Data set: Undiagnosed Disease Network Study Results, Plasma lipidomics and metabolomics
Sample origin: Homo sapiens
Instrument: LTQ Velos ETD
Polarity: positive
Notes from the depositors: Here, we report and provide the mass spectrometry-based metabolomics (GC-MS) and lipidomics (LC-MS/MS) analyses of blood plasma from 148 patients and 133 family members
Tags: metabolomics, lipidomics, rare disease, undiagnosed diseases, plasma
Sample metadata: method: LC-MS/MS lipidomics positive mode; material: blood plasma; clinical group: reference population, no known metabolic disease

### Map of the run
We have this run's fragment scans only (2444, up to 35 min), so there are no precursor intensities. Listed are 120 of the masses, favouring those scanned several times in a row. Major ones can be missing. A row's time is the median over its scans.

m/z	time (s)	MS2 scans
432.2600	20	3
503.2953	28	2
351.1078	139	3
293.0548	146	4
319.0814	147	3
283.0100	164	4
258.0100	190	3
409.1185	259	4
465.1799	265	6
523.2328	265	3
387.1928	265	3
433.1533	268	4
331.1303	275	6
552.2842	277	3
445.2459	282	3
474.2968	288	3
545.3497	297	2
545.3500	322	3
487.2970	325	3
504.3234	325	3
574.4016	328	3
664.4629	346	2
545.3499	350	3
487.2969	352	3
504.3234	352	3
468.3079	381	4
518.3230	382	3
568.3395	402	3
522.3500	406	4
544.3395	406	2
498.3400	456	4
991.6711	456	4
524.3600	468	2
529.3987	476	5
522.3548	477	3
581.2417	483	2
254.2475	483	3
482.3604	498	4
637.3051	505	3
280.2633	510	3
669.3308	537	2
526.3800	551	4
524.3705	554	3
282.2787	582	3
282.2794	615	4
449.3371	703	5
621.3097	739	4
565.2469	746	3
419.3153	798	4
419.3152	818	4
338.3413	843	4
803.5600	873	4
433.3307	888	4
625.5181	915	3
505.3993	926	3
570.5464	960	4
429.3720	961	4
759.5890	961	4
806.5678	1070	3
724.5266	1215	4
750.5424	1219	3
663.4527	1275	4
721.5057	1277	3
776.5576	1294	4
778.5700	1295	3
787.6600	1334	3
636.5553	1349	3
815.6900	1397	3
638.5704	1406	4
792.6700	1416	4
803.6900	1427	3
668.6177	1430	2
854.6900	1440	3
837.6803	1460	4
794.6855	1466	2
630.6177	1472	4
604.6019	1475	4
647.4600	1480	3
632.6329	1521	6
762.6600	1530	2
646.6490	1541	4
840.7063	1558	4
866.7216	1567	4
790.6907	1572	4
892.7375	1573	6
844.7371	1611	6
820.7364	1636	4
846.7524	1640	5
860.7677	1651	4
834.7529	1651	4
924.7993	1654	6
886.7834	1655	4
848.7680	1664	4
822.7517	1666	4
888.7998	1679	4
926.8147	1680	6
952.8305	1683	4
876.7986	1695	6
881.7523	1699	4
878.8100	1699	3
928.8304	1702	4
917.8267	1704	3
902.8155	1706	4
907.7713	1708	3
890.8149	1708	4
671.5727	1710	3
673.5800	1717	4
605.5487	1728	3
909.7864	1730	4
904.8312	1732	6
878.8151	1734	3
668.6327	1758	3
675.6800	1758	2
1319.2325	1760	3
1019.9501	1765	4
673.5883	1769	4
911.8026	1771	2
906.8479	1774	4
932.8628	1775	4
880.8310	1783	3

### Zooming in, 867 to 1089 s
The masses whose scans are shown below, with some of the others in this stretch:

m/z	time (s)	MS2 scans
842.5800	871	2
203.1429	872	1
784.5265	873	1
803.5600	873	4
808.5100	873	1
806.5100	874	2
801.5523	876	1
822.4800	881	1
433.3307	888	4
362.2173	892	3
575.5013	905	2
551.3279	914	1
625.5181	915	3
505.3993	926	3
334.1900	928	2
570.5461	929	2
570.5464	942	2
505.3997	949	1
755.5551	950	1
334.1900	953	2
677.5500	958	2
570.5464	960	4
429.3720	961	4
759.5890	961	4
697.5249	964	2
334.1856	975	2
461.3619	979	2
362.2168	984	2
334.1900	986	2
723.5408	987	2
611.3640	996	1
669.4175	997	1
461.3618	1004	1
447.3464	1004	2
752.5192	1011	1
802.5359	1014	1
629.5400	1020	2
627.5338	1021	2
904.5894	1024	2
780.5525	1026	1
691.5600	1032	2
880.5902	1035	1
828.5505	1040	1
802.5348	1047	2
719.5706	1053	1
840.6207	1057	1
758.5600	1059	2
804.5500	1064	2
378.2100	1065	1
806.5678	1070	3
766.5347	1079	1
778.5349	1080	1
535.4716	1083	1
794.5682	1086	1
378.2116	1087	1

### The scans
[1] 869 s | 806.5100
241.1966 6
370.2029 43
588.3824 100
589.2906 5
Ion formula probably C48H69N3NaO6+. A better scan would help confirm this. (p = 0.72).
Ranked candidates for C48H69N3O6 [M+Na]+:
- 28% Irganox 3114, CC(C)(C)c1cc(Cn2c(=O)n(Cc3cc(C(C)(C)C)c(O)c(C(C)(C)C)c3)c(=O)n(Cc3cc(C(C)(C)C)c(O)c(C(C)(C)C)c3)c2=O)cc(C(C)(C)C)c1O
- 72% not listed
Annotated peaks:
- m/z 589.2906 C37H42NaO5+

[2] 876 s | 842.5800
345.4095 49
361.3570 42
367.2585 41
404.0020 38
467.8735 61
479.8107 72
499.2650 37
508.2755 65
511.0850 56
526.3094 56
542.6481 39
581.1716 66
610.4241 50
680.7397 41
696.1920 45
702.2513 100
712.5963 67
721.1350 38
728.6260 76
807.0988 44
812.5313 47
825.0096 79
Ion formula probably C50H76N5O6+. This ion alone may not settle the call.

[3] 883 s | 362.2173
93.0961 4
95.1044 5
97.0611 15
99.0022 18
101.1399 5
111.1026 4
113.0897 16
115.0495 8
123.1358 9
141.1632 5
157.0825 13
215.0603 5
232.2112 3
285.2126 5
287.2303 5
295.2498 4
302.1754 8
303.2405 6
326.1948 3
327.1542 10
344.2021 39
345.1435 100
The ion is C17H32NO7+. A better scan would help confirm this.

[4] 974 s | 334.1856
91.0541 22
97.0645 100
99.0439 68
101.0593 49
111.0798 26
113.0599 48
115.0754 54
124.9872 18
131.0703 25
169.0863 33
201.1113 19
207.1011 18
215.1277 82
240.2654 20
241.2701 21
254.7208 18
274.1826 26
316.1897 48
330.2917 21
Ion formula probably C15H28NO7+. The call may need more than this one scan. (p = 0.82).
Annotated peaks:
- m/z 91.0541 C7H7+
- m/z 97.0645 C6H9O+
- m/z 99.0439 C5H7O2+
- m/z 101.0593 C5H9O2+
- m/z 111.0798 C7H11O+
- m/z 113.0599 C6H9O2+
- m/z 115.0754 C6H11O2+
- m/z 131.0703 C6H11O3+
- m/z 169.0863 C9H13O3+
- m/z 201.1113 C10H17O4+
- m/z 207.1011 C12H15O3+
- m/z 215.1277 C11H19O4+

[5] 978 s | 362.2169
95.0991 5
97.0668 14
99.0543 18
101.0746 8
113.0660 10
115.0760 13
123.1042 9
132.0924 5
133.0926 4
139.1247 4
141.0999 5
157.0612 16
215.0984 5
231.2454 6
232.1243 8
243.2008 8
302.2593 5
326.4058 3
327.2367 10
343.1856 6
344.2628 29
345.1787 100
The ion is C17H32NO7+. A better scan would help confirm this.

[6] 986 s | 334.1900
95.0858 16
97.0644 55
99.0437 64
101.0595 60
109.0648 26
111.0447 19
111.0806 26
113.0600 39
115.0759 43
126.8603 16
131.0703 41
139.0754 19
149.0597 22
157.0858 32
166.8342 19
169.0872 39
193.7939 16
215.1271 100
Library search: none. No formula scored well. By mass alone: 157.0858 C8H13O3+, 131.0703 C6H11O3+, 115.0759 C6H11O2+, 113.0600 C6H9O2+, 111.0806 C7H11O+, 111.0447 C6H7O2+, 109.0648 C7H9O+, 101.0595 C5H9O2+, 95.0858 C7H11+.

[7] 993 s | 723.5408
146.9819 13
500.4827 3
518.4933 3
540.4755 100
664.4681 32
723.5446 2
Tentatively the lipid SM 34:2;O2 (C39H77N2O6P, [M+Na]+). (p = 0.54).
Annotated peaks:
- m/z 146.9819 C2H5NaO4P+
- m/z 664.4681 C36H68NNaO6P+ (loss of C3H9N)
- m/z 723.5446 C39H77N2NaO6P+ precursor

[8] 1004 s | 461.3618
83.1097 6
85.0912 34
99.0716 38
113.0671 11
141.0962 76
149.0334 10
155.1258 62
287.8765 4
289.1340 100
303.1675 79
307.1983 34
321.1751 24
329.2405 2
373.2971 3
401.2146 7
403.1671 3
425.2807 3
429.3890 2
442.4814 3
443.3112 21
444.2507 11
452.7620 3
Ion formula probably C29H49O4+. A better scan would help confirm this. Some main peaks are unassigned, so the spectrum may be mixed.

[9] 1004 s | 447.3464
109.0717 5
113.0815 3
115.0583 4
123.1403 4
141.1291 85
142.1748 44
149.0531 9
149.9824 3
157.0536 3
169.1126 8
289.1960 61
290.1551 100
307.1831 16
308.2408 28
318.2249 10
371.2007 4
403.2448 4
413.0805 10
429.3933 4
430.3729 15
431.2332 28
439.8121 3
Ion formula probably C28H47O4+. A better scan would help confirm this. Some main peaks are unassigned, so the spectrum may be mixed.

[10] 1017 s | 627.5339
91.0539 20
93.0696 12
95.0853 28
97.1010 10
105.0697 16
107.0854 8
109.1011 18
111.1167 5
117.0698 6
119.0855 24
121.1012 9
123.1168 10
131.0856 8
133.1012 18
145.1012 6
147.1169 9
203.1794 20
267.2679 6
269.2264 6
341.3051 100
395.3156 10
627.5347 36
Ion formula probably C41H71O4+.
Annotated peaks:
- m/z 91.0539 C7H7+
- m/z 93.0696 C7H9+
- m/z 95.0853 C7H11+
- m/z 97.1010 C7H13+
- m/z 105.0697 C8H9+
- m/z 107.0854 C8H11+
- m/z 109.1011 C8H13+
- m/z 111.1167 C8H15+
- m/z 117.0698 C9H9+
- m/z 119.0855 C9H11+
- m/z 121.1012 C9H13+
- m/z 123.1168 C9H15+
- m/z 131.0856 C10H11+
- m/z 133.1012 C10H13+
- m/z 145.1012 C11H13+
- m/z 147.1169 C11H15+
- m/z 203.1794 C15H23+
- m/z 267.2679 C18H35O+
- m/z 269.2264 C20H29+
- m/z 341.3051 C21H41O3+
- m/z 395.3156 C24H43O4+
- m/z 627.5347 C41H71O4+ precursor

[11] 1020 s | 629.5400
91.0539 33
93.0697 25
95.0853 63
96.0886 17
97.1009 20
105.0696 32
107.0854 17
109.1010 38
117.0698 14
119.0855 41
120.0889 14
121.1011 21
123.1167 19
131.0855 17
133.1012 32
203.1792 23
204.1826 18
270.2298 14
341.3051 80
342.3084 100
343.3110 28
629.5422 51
Ion formula probably C41H71O4+. What was isolated is the M+2 isotope of that ion. (p = 0.62)

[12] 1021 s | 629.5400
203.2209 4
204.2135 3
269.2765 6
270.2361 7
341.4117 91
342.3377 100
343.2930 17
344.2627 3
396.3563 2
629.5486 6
Ion formula probably C41H71O4+. What was isolated is the M+2 isotope of that ion.

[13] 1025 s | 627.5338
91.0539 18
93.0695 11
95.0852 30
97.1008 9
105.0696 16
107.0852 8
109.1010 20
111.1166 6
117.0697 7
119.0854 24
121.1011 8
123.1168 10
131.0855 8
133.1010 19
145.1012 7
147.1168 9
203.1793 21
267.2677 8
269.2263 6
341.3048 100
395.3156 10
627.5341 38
Ion formula probably C41H71O4+.
Annotated peaks:
- m/z 91.0539 C7H7+
- m/z 93.0695 C7H9+
- m/z 95.0852 C7H11+
- m/z 97.1008 C7H13+
- m/z 105.0696 C8H9+
- m/z 107.0852 C8H11+
- m/z 109.1010 C8H13+
- m/z 111.1166 C8H15+
- m/z 117.0697 C9H9+
- m/z 119.0854 C9H11+
- m/z 121.1011 C9H13+
- m/z 123.1168 C9H15+
- m/z 131.0855 C10H11+
- m/z 133.1010 C10H13+
- m/z 145.1012 C11H13+
- m/z 147.1168 C11H15+
- m/z 203.1793 C15H23+
- m/z 267.2677 C18H35O+
- m/z 269.2263 C20H29+
- m/z 341.3048 C21H41O3+
- m/z 395.3156 C24H43O4+
- m/z 627.5341 C41H71O4+ precursor

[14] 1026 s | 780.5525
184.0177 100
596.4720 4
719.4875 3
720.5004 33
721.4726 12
Ion formula probably C44H79NO8P+. Some main peaks are unassigned, so the spectrum may be mixed.

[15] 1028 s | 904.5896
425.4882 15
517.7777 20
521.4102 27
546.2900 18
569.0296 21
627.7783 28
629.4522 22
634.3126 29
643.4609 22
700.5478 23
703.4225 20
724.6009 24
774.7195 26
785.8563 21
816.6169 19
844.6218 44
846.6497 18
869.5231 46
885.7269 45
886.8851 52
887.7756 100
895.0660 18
Ion formula probably C47H87NO13P+.

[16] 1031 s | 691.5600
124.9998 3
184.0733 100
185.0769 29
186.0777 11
Reads as inorganic or metal-containing ion. A better scan would help confirm this. (p = 0.66)

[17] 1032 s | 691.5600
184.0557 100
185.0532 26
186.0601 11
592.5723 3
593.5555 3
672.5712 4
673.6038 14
Reads as inorganic or metal-containing ion. A better scan would help confirm this. (p = 0.72)

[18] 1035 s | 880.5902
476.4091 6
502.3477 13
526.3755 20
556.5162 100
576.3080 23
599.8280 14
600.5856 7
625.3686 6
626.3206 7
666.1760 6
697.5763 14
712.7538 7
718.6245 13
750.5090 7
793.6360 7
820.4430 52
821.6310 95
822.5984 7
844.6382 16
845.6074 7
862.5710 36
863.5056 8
Ion formula probably C45H87NO13P+. A better scan would help confirm this.

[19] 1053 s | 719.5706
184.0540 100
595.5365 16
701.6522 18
Ion formula probably C39H80N2O7P+. A better scan would help confirm this.

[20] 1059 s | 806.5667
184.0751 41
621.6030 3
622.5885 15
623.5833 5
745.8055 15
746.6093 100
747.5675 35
The ion is C46H81NO8P+. Some main peaks are unassigned, so the spectrum may be mixed.

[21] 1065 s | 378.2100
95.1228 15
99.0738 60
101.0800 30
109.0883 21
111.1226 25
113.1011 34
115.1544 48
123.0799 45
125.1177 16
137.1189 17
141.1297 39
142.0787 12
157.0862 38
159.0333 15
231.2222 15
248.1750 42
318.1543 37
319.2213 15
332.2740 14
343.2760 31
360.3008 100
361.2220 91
Ion formula probably C17H32NO8+. A better scan would help confirm this.

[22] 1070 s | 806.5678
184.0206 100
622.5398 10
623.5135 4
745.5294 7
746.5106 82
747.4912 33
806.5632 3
Ion formula probably C46H81NO8P+. A better scan would help confirm this.

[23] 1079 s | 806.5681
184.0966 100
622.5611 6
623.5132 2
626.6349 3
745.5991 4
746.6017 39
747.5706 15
Ion formula probably C46H81NO8P+. A better scan would help confirm this. (p = 0.72).
Annotated peaks:
- m/z 184.0966 C9H14NO3+
- m/z 747.5706 C45H80O6P+ (loss of CHNO2)

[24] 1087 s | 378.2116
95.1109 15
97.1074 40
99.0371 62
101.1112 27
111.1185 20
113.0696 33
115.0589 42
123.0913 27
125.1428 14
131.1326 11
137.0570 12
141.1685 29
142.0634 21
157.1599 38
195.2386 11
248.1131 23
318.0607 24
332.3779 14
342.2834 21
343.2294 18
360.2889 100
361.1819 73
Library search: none. No formula scored well. By mass alone: 123.0913 C7H11N2+.

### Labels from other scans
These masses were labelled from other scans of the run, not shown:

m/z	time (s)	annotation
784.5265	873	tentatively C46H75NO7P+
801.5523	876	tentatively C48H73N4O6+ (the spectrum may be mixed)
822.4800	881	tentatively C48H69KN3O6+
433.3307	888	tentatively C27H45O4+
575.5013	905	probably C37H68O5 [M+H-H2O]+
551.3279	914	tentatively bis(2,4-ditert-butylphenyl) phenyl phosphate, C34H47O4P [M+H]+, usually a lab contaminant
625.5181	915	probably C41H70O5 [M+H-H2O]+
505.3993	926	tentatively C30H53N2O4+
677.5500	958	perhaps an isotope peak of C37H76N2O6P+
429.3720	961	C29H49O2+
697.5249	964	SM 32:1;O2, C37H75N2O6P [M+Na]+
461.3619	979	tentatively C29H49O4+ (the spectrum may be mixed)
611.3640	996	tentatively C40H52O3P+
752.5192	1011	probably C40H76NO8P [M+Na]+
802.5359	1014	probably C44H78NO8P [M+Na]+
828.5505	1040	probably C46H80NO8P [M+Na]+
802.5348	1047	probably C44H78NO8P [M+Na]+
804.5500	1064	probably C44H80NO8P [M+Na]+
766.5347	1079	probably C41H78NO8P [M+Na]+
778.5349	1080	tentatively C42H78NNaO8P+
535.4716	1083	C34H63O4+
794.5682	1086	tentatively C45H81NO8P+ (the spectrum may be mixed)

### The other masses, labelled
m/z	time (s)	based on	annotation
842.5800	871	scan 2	tentatively C50H76N5O6+
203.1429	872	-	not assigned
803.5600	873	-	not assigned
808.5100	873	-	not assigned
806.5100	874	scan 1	tentatively C48H69N3NaO6+
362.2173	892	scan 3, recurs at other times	probably C17H32NO7+ (perhaps background, or a peak's tail)
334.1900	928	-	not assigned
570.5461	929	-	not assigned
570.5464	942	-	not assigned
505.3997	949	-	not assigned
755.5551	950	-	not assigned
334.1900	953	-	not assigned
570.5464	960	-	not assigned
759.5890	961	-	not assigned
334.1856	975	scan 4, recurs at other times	tentatively C15H28NO7+ (perhaps background, or a peak's tail)
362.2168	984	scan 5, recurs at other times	probably C17H32NO7+ (perhaps background, or a peak's tail)
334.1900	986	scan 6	not assigned
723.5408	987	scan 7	tentatively SM 34:2;O2, C39H77N2O6P [M+Na]+
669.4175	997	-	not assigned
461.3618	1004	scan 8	tentatively C29H49O4+ (the spectrum may be mixed)
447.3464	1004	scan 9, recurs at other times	tentatively C28H47O4+ (the spectrum may be mixed) (perhaps background, or a peak's tail)
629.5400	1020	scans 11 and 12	perhaps an isotope peak of C41H71O4+
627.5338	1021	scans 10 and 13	tentatively C41H71O4+
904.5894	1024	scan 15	tentatively C47H87NO13P+
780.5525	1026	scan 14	tentatively C44H79NO8P+ (the spectrum may be mixed)
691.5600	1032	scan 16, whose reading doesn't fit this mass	not assigned
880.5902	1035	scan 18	tentatively C45H87NO13P+
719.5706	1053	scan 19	tentatively C39H80N2O7P+
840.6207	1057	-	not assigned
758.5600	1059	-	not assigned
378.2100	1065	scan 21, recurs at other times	tentatively C17H32NO8+ (perhaps background, or a peak's tail)
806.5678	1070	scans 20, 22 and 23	probably C46H81NO8P+ (the spectrum may be mixed)
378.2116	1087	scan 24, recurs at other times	not assigned (perhaps background, or a peak's tail)